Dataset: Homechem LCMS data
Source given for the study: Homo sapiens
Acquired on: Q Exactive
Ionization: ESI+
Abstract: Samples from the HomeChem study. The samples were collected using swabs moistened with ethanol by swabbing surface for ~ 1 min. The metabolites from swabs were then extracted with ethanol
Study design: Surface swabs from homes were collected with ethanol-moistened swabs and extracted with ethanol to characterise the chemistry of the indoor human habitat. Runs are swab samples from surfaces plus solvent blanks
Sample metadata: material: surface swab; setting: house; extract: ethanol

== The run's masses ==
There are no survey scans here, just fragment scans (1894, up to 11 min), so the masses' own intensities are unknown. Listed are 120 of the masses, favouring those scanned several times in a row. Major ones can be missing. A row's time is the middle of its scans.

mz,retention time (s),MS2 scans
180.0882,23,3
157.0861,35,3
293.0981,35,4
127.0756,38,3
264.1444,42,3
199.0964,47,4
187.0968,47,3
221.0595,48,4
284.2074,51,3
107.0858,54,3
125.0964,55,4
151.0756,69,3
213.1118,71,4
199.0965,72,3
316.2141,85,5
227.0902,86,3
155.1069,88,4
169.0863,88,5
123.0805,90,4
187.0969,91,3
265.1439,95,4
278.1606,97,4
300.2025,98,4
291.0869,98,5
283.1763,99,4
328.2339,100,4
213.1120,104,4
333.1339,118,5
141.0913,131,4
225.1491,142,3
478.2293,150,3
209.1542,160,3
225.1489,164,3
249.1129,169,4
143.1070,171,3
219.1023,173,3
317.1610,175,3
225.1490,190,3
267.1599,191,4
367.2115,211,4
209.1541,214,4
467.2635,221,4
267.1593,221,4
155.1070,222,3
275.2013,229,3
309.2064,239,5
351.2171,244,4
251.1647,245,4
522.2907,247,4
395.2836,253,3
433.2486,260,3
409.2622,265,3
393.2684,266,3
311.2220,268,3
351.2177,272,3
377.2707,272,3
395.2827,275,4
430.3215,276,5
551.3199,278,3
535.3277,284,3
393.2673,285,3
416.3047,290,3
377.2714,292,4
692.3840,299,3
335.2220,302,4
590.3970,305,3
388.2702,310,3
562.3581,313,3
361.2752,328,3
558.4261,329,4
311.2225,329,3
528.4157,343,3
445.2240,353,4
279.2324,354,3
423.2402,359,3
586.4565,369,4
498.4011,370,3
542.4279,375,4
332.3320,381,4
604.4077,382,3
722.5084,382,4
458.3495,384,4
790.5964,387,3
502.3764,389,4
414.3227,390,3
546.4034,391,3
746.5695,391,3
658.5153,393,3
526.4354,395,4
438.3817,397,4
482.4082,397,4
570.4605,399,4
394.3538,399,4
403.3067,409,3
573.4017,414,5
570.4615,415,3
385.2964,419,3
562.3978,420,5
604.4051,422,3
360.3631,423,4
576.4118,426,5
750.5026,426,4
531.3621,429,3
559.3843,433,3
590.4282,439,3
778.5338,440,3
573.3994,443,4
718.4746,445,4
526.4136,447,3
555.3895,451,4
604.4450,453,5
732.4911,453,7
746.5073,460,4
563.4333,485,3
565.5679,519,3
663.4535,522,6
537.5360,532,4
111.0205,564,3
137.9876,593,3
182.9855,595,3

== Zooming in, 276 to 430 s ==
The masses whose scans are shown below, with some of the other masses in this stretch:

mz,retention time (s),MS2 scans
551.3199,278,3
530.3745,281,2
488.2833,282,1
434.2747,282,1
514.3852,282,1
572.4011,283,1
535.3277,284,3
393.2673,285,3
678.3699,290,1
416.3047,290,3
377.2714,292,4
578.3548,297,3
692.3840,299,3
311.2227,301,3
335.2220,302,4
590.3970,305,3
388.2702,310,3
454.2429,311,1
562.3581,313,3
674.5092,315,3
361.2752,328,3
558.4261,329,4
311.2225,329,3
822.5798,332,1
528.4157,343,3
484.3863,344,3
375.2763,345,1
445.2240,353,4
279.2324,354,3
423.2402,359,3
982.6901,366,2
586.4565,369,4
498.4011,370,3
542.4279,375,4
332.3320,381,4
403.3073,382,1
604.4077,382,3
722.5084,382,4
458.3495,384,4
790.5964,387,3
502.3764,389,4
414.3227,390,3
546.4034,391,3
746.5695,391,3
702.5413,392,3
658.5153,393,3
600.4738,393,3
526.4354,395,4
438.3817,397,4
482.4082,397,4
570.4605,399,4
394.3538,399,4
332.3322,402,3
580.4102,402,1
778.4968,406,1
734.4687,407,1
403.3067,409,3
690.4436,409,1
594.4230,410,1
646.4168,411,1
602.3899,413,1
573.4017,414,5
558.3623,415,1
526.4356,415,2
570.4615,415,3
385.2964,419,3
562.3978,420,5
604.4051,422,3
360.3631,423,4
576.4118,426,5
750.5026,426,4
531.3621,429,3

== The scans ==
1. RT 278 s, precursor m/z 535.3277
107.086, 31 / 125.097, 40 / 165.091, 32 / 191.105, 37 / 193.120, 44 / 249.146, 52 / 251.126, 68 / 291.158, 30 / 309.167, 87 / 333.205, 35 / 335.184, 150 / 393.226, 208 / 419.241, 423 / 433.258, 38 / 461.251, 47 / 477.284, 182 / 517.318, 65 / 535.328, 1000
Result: Losses from the precursor: H2O to 517.318. Fragments with one fitting formula: 107.086 C8H11+. Ranked ion formulas (unconfirmed): C28H48NaO8+ 0.09.

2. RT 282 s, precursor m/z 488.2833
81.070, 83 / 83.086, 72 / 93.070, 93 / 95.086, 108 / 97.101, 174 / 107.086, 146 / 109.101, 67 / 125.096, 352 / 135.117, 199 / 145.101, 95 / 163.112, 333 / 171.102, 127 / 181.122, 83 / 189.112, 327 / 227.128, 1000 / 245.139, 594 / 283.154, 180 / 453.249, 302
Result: Fragments with one fitting formula: 163.112 C11H15O+, 145.101 C11H13+, 135.117 C10H15+, 109.101 C8H13+, 107.086 C8H11+, 97.101 C7H13+, 95.086 C7H11+, 93.070 C7H9+, 83.086 C6H11+, 81.070 C6H9+.

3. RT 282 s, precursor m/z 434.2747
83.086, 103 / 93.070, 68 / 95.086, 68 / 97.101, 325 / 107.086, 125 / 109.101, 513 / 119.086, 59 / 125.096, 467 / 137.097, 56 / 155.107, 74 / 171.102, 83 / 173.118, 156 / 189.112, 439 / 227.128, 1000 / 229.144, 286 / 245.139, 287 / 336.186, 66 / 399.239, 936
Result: C21H40NO8+; most likely C21H36O8 as [M+NH4]+. No structure assigned. Confidence 0.97.
Peaks: 399.239: C21H35O7+ (H2O + NH3 lost) | 245.139: C12H21O5+ (C9H19NO3 lost) | 229.144: C12H21O4+ | 227.128: C12H19O4+ | 189.112: C9H17O4+ | 173.118: C9H17O3+ | 171.102: C9H15O3+ | 155.107: C9H15O2+ | 137.097: C9H13O+ | 119.086: C9H11+ | 109.101: C8H13+ | 107.086: C8H11+ | 97.101: C7H13+ | 95.086: C7H11+ | 93.070: C7H9+ | 83.086: C6H11+

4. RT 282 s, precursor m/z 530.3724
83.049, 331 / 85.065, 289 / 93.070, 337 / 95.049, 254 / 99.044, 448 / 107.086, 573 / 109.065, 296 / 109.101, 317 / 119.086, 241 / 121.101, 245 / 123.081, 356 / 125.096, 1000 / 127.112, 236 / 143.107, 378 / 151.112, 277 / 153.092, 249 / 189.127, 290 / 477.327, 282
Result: Fragments with one fitting formula: 153.092 C9H13O2+, 143.107 C8H15O2+, 127.112 C8H15O+, 123.081 C8H11O+, 119.086 C9H11+, 109.101 C8H13+, 109.065 C7H9O+, 107.086 C8H11+, 99.044 C5H7O2+, 95.049 C6H7O+, 93.070 C7H9+, 85.065 C5H9O+, 83.049 C5H7O+. Ranked ion formulas (unconfirmed): C28H52NO8+ 0.09.

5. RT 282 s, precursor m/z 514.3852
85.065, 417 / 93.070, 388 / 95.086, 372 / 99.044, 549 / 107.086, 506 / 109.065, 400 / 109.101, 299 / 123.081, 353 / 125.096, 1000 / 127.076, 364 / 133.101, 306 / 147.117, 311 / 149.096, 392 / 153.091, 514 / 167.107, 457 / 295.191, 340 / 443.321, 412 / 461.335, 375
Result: Fragments with one fitting formula: 149.096 C10H13O+, 147.117 C11H15+, 133.101 C10H13+, 127.076 C7H11O2+, 123.081 C8H11O+, 109.101 C8H13+, 107.086 C8H11+, 99.044 C5H7O2+, 95.086 C7H11+, 93.070 C7H9+, 85.065 C5H9O+. Ranked ion formulas (unconfirmed): C27H52N3O6+ 0.10.

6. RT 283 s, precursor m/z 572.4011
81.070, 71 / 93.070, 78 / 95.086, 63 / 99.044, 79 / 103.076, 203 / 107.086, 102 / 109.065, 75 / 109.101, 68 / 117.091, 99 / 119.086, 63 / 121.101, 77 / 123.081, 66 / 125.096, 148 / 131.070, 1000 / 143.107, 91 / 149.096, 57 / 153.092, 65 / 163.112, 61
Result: C27H58NO11+; most likely C27H54O11 as [M+NH4]+. No structure assigned. Confidence 0.78.
Peaks: 163.112: C11H15O+ | 153.092: C9H13O2+ | 149.096: C10H13O+ | 143.107: C8H15O2+ | 131.070: C6H11O3+ | 123.081: C8H11O+ | 119.086: C9H11+ | 117.091: C6H13O2+ | 109.101: C8H13+ | 109.065: C7H9O+ | 107.086: C8H11+ | 103.076: C5H11O2+ | 99.044: C5H7O2+ | 95.086: C7H11+ | 93.070: C7H9+ | 81.070: C6H9+

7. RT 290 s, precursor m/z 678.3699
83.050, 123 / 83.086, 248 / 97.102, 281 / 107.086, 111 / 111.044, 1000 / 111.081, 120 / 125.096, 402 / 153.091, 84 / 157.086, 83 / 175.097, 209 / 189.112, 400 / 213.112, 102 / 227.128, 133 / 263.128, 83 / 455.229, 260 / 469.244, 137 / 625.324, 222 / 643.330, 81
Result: Best ion formula, uncertain: C32H56NO14+. Confidence 0.60.
Peaks: 625.324: C32H49O12+ (2 H2O + NH3 lost) | 469.244: C24H37O9+ | 455.229: C23H35O9+ | 263.128: C15H19O4+ | 227.128: C12H19O4+ | 213.112: C11H17O4+ | 189.112: C9H17O4+ | 175.097: C8H15O4+ | 157.086: C8H13O3+ | 153.091: C9H13O2+ | 111.081: C7H11O+ | 111.044: C6H7O2+ | 107.086: C8H11+ | 97.102: C7H13+ | 83.086: C6H11+ | 83.050: C5H7O+

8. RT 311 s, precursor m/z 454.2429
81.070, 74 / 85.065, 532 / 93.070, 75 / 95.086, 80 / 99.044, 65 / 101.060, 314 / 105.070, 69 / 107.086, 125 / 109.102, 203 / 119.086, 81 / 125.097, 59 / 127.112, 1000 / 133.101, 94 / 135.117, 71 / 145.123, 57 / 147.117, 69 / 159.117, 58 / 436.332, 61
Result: Fragments with one fitting formula: 159.117 C12H15+, 147.117 C11H15+, 145.123 C8H17O2+, 135.117 C10H15+, 133.101 C10H13+, 127.112 C8H15O+, 119.086 C9H11+, 109.102 C8H13+, 107.086 C8H11+, 105.070 C8H9+, 101.060 C5H9O2+, 99.044 C5H7O2+, 95.086 C7H11+, 93.070 C7H9+, 85.065 C5H9O+, 81.070 C6H9+. Ranked ion formulas (unconfirmed): C23H36NO8+ 0.19.

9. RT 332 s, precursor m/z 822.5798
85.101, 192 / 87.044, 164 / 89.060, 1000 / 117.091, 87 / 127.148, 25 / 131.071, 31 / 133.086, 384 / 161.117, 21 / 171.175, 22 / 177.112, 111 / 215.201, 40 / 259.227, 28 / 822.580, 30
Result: Tentatively CCCCCCCCCOCCOCCOCCOCCOCCOCCOCCOCCOCCOCCOCCOCCOCCOCCOCCO or a related isomer (C39H80O16, [M+NH4]+). Confidence 0.50.
Peaks: 822.580: precursor | 215.201: C13H27O2+ | 177.112: C8H17O4+ | 133.086: C6H13O3+ | 117.091: C6H13O2+ | 89.060: C4H9O2+ | 87.044: C4H7O2+ | 85.101: C6H13+
Structure candidates for C39H80O16 [M+NH4]+, most likely first: CCCCCCCCCOCCOCCOCCOCCOCCOCCOCCOCCOCCOCCOCCOCCOCCOCCOCCO (0.34) | CCCCCCC(C)COCCOCCOCCOCCOCCOCCOCCOCCOCCOCCOCCOCCOCCOCCOCCO (in silico) (0.03) | not listed (0.63)

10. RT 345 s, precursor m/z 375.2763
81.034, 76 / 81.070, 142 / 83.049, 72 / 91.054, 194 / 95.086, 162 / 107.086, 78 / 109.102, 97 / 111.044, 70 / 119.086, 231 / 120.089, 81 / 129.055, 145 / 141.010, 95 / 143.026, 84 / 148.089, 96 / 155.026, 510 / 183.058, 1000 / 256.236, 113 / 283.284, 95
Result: Fragments with one fitting formula: 129.055 C6H9O3+, 119.086 C9H11+, 111.044 C6H7O2+, 109.102 C8H13+, 107.086 C8H11+, 95.086 C7H11+, 91.054 C7H7+, 83.049 C5H7O+, 81.070 C6H9+, 81.034 C5H5O+. Commonly read as 91.054 (benzyl or tropylium), though other structures fit.

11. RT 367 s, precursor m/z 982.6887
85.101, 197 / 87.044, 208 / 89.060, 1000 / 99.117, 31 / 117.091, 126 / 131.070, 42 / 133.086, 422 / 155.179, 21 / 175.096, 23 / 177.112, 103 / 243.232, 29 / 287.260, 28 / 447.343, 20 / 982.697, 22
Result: C47H100NO19+; most likely C47H96O19 as [M+NH4]+. No structure assigned. Confidence 0.88.
Peaks: 982.697: precursor | 177.112: C8H17O4+ | 133.086: C6H13O3+ | 131.070: C6H11O3+ | 117.091: C6H13O2+ | 89.060: C4H9O2+ | 87.044: C4H7O2+ | 85.101: C6H13+
Structure candidates for C47H96O19 [M+NH4]+, most likely first: CCCCCCCCCCCOCCOCCOCCOCCOCCOCCOCCOCCOCCOCCOCCOCCOCCOCCOCCOCCOCCOCCO (0.44) | not listed (0.56)

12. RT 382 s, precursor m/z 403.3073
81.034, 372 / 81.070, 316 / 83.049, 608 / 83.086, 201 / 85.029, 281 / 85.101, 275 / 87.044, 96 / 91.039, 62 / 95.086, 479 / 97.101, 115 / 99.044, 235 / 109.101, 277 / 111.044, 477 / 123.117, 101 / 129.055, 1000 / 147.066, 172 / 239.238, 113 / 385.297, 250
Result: C22H43O6+; most likely C22H42O6 as [M+H]+. No structure assigned. Confidence 0.73.
Peaks: 385.297: C22H41O5+ (H2O lost) | 239.238: C16H31O+ (C6H12O5 lost) | 147.066: C6H11O4+ | 129.055: C6H9O3+ | 123.117: C9H15+ | 111.044: C6H7O2+ | 109.101: C8H13+ | 99.044: C5H7O2+ | 97.101: C7H13+ | 95.086: C7H11+ | 91.039: C3H7O3+ | 87.044: C4H7O2+ | 85.101: C6H13+ | 85.029: C4H5O2+ | 83.086: C6H11+ | 83.049: C5H7O+ | 81.070: C6H9+ | 81.034: C5H5O+
Structure candidates, most likely first: Span 40, CCCCCCCCCCCCCCCC(=O)OCC(O)C1OCC(O)C1O as [M+H]+ (0.28) | CCCCCCCCCCCCCCCC(=O)OC(CO)C(O)C(O)C(O)CO as [M+H-H2O]+ (0.18) | CCCCCCCCCCCCCCCC(=O)OC(C(O)CO)C(O)C(O)CO as [M+H-H2O]+ (0.18) | 2,3,4,5,6-pentahydroxyhexyl hexadecanoate, CCCCCCCCCCCCCCCC(=O)OCC(O)C(O)C(O)C(O)CO as [M+H-H2O]+ (0.10) | not listed (0.26)

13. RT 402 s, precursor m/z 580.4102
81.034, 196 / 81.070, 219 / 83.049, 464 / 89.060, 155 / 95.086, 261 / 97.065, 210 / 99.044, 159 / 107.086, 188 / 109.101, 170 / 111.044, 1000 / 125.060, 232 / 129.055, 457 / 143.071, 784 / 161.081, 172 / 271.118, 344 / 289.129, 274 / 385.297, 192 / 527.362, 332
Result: Fragments with one fitting formula: 143.071 C7H11O3+, 129.055 C6H9O3+, 125.060 C7H9O2+, 111.044 C6H7O2+, 109.101 C8H13+, 107.086 C8H11+, 99.044 C5H7O2+, 97.065 C6H9O+, 95.086 C7H11+, 89.060 C4H9O2+, 83.049 C5H7O+, 81.070 C6H9+, 81.034 C5H5O+. Commonly read as 89.060 (polyethylene glycol unit), though other structures fit.

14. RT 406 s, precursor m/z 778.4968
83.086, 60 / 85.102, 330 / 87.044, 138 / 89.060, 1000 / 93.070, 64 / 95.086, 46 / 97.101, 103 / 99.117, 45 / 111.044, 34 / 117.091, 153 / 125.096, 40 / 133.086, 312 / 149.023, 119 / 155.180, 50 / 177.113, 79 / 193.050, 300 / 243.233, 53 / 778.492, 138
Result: Best ion formula, uncertain: C39H72NO14+. Confidence 0.58.
Peaks: 778.492: precursor | 243.233: C15H31O2+ | 193.050: C10H9O4+ | 177.113: C8H17O4+ | 155.180: C11H23+ | 149.023: C8H5O3+ | 133.086: C6H13O3+ | 117.091: C6H13O2+ | 99.117: C7H15+ | 97.101: C7H13+ | 95.086: C7H11+ | 93.070: C7H9+ | 89.060: C4H9O2+ | 87.044: C4H7O2+ | 85.102: C6H13+ | 83.086: C6H11+

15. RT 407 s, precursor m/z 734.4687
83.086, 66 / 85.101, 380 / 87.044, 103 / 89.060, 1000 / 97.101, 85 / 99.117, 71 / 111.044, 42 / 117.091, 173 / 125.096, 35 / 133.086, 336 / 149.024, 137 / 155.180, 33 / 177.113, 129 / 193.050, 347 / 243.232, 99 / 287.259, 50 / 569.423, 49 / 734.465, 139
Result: Best ion formula, uncertain: C37H68NO13+. Confidence 0.80.
Peaks: 734.465: precursor | 569.423: C36H57O5+ | 287.259: C17H35O3+ | 243.232: C15H31O2+ | 193.050: C10H9O4+ | 177.113: C8H17O4+ | 149.024: C8H5O3+ | 133.086: C6H13O3+ | 117.091: C6H13O2+ | 111.044: C6H7O2+ | 99.117: C7H15+ | 97.101: C7H13+ | 89.060: C4H9O2+ | 87.044: C4H7O2+ | 85.101: C6H13+ | 83.086: C6H11+

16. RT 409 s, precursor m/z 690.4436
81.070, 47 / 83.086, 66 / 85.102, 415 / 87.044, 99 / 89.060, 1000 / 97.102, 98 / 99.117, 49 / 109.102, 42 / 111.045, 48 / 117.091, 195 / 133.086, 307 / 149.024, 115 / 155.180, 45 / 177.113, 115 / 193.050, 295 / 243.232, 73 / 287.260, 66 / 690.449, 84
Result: Ranked ion formulas (unconfirmed): C35H64NO12+ 0.60. The first would be C35H60O12 as [M+NH4]+. Assuming C35H64NO12+: assigned product ions: 287.260 C17H35O3+, 243.232 C15H31O2+, 193.050 C10H9O4+, 177.113 C8H17O4+, 155.180 C11H23+, 149.024 C8H5O3+, 133.086 C6H13O3+, 117.091 C6H13O2+, 111.045 C6H7O2+, 109.102 C8H13+, 99.117 C7H15+, 97.102 C7H13+, 89.060 C4H9O2+, 87.044 C4H7O2+, 85.102 C6H13+, 83.086 C6H11+, 81.070 C6H9+.

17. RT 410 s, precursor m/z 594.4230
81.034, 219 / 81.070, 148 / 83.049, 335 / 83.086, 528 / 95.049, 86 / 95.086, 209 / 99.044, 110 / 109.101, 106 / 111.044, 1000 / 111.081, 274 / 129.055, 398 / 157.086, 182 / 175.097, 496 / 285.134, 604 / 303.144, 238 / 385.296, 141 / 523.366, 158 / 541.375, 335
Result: Ranked ion formulas (unconfirmed): C30H60NO10+ 0.78. The first would be C30H56O10 as [M+NH4]+. Assuming C30H60NO10+: fragment formulas: 541.375 C30H53O8+, 523.366 C30H51O7+, 385.296 C22H41O5+, 303.144 C14H23O7+, 285.134 C14H21O6+, 175.097 C8H15O4+, 157.086 C8H13O3+, 129.055 C6H9O3+, 111.081 C7H11O+, 111.044 C6H7O2+, 109.101 C8H13+, 99.044 C5H7O2+, 95.086 C7H11+, 95.049 C6H7O+, 83.086 C6H11+, 83.049 C5H7O+, 81.070 C6H9+, 81.034 C5H5O+.

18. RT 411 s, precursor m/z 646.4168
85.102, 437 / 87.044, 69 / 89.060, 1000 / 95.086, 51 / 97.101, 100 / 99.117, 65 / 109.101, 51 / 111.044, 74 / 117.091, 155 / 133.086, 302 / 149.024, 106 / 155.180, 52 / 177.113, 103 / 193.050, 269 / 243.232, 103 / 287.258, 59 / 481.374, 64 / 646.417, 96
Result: Ranked ion formulas (unconfirmed): C33H60NO11+ 0.59. The first would be C33H56O11 as [M+NH4]+. Assuming C33H60NO11+: fragments: 481.374 C25H53O8+, 287.258 C17H35O3+, 243.232 C15H31O2+, 193.050 C10H9O4+, 177.113 C8H17O4+, 155.180 C11H23+, 149.024 C8H5O3+, 133.086 C6H13O3+, 117.091 C6H13O2+, 111.044 C6H7O2+, 109.101 C8H13+, 99.117 C7H15+, 97.101 C7H13+, 95.086 C7H11+, 89.060 C4H9O2+, 87.044 C4H7O2+, 85.102 C6H13+.

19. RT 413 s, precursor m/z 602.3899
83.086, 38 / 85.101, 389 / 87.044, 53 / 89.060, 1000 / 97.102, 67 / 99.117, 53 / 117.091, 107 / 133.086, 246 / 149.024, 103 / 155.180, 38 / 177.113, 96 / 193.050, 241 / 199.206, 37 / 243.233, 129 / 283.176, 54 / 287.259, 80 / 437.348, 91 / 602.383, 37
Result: Fragments with one fitting formula: 133.086 C6H13O3+, 117.091 C6H13O2+, 99.117 C7H15+, 97.102 C7H13+, 89.060 C4H9O2+, 87.044 C4H7O2+, 85.101 C6H13+. Commonly read as 133.086 (polyethylene glycol unit), 89.060 (polyethylene glycol unit), though other structures fit. Ranked ion formulas (unconfirmed): C31H56NO10+ 0.37.

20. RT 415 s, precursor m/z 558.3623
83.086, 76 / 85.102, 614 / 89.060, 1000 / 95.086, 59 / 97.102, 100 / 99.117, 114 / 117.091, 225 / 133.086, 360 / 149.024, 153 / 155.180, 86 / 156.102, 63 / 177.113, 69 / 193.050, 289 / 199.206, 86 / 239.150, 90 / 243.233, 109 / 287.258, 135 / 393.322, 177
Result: Fragments with one fitting formula: 156.102 C8H14NO2+, 155.180 C11H23+, 133.086 C6H13O3+, 117.091 C6H13O2+, 99.117 C7H15+, 97.102 C7H13+, 95.086 C7H11+, 89.060 C4H9O2+, 85.102 C6H13+, 83.086 C6H11+. Commonly read as 133.086 (polyethylene glycol unit), 89.060 (polyethylene glycol unit), though other structures fit. Ranked ion formulas (unconfirmed): C29H52NO9+ 0.20.

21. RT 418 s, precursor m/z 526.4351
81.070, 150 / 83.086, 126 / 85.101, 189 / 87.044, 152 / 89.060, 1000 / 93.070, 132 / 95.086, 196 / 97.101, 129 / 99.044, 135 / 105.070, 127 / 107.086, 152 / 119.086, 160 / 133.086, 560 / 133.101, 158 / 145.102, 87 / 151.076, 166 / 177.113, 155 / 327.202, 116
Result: C27H60NO8+; most likely C27H56O8 as [M+NH4]+. No structure assigned. A better scan would help confirm this. Confidence 0.80.
Peaks: 327.202: C14H31O8+ (C13H29N lost) | 151.076: C9H11O2+ | 145.102: C11H13+ | 133.101: C10H13+ | 119.086: C9H11+ | 107.086: C8H11+ | 105.070: C8H9+ | 99.044: C5H7O2+ | 97.101: C7H13+ | 95.086: C7H11+ | 93.070: C7H9+ | 87.044: C4H7O2+ | 85.101: C6H13+ | 83.086: C6H11+ | 81.070: C6H9+
Structure candidates for C27H56O8 [M+NH4]+, most likely first: CCCCCCCCCCCCCOCCOCCOCCOCCOCCOCCOCCO (0.15) | CCCCCCCCCCCC(C)OCCOCCOCCOCCOCCOCCOCCO (in silico) (0.08) | not listed (0.77)

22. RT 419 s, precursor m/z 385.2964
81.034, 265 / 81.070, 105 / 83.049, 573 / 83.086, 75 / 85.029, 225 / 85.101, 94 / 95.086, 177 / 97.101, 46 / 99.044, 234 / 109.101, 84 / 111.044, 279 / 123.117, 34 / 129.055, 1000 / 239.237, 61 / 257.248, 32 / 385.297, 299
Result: Tentatively Span 40, CCCCCCCCCCCCCCCC(=O)OCC(O)C1OCC(O)C1O or a related isomer (C22H42O6, [M+H-H2O]+). Confidence 0.55.
Peaks: 385.297: precursor | 239.237: C16H31O+ (C6H10O4 lost) | 129.055: C6H9O3+ | 111.044: C6H7O2+ | 109.101: C8H13+ | 99.044: C5H7O2+ | 97.101: C7H13+ | 95.086: C7H11+ | 85.101: C6H13+ | 85.029: C4H5O2+ | 83.086: C6H11+ | 83.049: C5H7O+ | 81.070: C6H9+ | 81.034: C5H5O+

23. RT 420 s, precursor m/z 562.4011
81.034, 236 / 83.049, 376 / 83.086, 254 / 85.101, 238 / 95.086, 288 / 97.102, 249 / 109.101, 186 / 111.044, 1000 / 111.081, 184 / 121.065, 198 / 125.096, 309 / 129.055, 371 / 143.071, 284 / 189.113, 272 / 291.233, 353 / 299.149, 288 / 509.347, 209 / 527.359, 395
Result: Fragments with one fitting formula: 143.071 C7H11O3+, 129.055 C6H9O3+, 121.065 C8H9O+, 111.081 C7H11O+, 111.044 C6H7O2+, 109.101 C8H13+, 97.102 C7H13+, 95.086 C7H11+, 85.101 C6H13+, 83.086 C6H11+, 83.049 C5H7O+, 81.034 C5H5O+.

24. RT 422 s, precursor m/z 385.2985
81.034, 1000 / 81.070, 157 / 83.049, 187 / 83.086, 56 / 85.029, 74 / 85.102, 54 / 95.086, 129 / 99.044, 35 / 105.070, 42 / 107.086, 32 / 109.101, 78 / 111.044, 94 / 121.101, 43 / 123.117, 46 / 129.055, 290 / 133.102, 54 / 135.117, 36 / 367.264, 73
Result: Fragments with one fitting formula: 133.102 C10H13+, 129.055 C6H9O3+, 111.044 C6H7O2+, 109.101 C8H13+, 95.086 C7H11+, 85.102 C6H13+, 85.029 C4H5O2+, 83.086 C6H11+, 83.049 C5H7O+, 81.070 C6H9+, 81.034 C5H5O+.

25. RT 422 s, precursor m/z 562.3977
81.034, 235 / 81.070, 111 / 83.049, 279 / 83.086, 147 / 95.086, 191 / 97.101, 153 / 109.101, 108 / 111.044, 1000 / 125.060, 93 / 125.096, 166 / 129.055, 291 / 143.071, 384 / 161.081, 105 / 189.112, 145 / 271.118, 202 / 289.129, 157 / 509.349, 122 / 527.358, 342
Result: C29H56NO9+; most likely C29H52O9 as [M+NH4]+. No structure assigned. Confidence 0.82.
Peaks: 527.358: C29H51O8+ (H2O + NH3 lost) | 509.349: C29H49O7+ (2 H2O + NH3 lost) | 289.129: C13H21O7+ | 271.118: C13H19O6+ | 189.112: C9H17O4+ | 161.081: C7H13O4+ | 143.071: C7H11O3+ | 129.055: C6H9O3+ | 125.060: C7H9O2+ | 111.044: C6H7O2+ | 109.101: C8H13+ | 97.101: C7H13+ | 95.086: C7H11+ | 83.086: C6H11+ | 83.049: C5H7O+ | 81.070: C6H9+ | 81.034: C5H5O+

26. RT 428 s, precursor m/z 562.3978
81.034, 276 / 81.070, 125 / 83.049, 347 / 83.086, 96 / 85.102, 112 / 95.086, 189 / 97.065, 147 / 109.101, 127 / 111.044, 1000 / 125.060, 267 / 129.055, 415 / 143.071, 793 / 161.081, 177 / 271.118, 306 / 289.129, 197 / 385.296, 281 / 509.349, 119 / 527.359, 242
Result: C29H56NO9+; most likely C29H52O9 as [M+NH4]+. No structure assigned. Confidence 0.82.
Peaks: 527.359: C29H51O8+ (H2O + NH3 lost) | 509.349: C29H49O7+ (2 H2O + NH3 lost) | 385.296: C22H41O5+ (C7H15NO4 lost) | 289.129: C13H21O7+ | 271.118: C13H19O6+ | 161.081: C7H13O4+ | 143.071: C7H11O3+ | 129.055: C6H9O3+ | 125.060: C7H9O2+ | 111.044: C6H7O2+ | 109.101: C8H13+ | 97.065: C6H9O+ | 95.086: C7H11+ | 85.102: C6H13+ | 83.086: C6H11+ | 83.049: C5H7O+ | 81.070: C6H9+ | 81.034: C5H5O+

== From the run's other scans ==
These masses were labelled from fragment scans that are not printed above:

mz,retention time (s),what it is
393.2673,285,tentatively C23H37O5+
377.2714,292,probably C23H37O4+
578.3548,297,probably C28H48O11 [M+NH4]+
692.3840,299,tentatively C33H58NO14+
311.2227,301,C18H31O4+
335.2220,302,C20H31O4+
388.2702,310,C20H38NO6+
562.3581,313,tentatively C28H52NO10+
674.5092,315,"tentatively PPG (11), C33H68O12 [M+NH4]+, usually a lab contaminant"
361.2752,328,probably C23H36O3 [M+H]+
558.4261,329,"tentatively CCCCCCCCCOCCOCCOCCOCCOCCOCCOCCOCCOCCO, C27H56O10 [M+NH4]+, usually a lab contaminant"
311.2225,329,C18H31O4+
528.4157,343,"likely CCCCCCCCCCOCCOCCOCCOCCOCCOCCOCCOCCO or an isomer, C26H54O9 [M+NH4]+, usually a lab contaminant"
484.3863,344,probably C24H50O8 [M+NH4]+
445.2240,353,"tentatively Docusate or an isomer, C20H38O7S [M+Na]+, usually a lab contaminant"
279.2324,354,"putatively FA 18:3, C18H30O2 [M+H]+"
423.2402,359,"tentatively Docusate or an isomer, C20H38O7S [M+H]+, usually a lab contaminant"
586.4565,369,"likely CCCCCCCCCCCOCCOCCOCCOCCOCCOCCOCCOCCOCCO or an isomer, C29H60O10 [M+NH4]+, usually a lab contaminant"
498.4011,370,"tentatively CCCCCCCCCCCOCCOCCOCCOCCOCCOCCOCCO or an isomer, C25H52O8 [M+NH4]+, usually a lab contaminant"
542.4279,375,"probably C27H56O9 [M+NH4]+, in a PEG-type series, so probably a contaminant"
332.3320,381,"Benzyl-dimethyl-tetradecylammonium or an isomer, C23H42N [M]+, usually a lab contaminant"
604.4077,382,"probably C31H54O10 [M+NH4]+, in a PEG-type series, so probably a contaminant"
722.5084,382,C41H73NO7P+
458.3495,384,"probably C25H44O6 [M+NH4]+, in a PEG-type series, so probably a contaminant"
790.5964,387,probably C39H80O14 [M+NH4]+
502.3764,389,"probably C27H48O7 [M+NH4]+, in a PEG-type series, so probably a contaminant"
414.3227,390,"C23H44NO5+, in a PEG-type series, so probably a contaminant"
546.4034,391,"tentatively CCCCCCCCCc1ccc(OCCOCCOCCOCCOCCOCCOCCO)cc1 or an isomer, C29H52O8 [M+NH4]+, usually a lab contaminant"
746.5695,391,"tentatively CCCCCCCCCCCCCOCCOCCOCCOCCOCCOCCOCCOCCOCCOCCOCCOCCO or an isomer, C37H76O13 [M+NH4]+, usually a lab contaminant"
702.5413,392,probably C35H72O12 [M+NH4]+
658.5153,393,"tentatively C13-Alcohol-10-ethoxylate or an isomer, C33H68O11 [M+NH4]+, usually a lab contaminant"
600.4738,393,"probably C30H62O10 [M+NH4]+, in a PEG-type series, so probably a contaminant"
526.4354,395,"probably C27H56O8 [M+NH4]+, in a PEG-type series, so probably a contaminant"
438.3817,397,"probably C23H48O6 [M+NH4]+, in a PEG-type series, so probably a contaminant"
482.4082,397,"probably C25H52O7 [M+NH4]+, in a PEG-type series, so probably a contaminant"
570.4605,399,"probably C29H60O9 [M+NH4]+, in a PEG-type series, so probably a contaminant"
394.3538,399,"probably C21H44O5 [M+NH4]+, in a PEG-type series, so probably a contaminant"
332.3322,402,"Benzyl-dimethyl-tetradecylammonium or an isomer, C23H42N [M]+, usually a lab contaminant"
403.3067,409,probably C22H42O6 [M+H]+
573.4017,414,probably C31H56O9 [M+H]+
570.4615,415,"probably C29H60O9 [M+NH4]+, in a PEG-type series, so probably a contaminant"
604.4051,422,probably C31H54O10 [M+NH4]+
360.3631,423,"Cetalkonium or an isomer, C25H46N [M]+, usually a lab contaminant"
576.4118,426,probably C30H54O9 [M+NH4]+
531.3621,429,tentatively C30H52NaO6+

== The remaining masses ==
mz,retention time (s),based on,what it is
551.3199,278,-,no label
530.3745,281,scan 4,no label
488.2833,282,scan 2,no label
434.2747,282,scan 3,probably C21H36O8 [M+NH4]+
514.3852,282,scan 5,no label
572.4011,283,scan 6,probably C27H54O11 [M+NH4]+
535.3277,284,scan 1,no label
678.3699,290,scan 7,tentatively C32H56NO14+
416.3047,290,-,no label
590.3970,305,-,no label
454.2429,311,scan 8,no label
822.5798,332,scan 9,"tentatively CCCCCCCCCOCCOCCOCCOCCOCCOCCOCCOCCOCCOCCOCCOCCOCCOCCOCCO or an isomer, C39H80O16 [M+NH4]+, usually a lab contaminant"
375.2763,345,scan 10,no label
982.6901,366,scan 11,"probably C47H96O19 [M+NH4]+, in a PEG-type series, so probably a contaminant"
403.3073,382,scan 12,probably C22H42O6 [M+H]+
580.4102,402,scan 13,no label
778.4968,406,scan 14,"tentatively C39H72NO14+, in a PEG-type series, so probably a contaminant"
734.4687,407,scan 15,"tentatively C37H68NO13+, in a PEG-type series, so probably a contaminant"
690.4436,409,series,"likely a PEG-type polymer or detergent, in a series with steps of C2H4O"
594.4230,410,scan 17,no label
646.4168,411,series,"likely a PEG-type polymer or detergent, in a series with steps of C2H4O"
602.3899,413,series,"likely a PEG-type polymer or detergent, in a series with steps of C2H4O"
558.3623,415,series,"likely a PEG-type polymer or detergent, in a series with steps of C2H4O"
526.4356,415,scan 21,"probably C27H56O8 [M+NH4]+, in a PEG-type series, so probably a contaminant"
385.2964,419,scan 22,"tentatively Span 40 or an isomer, C22H42O6 [M+H-H2O]+, usually a lab contaminant"
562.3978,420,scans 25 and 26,probably C29H52O9 [M+NH4]+
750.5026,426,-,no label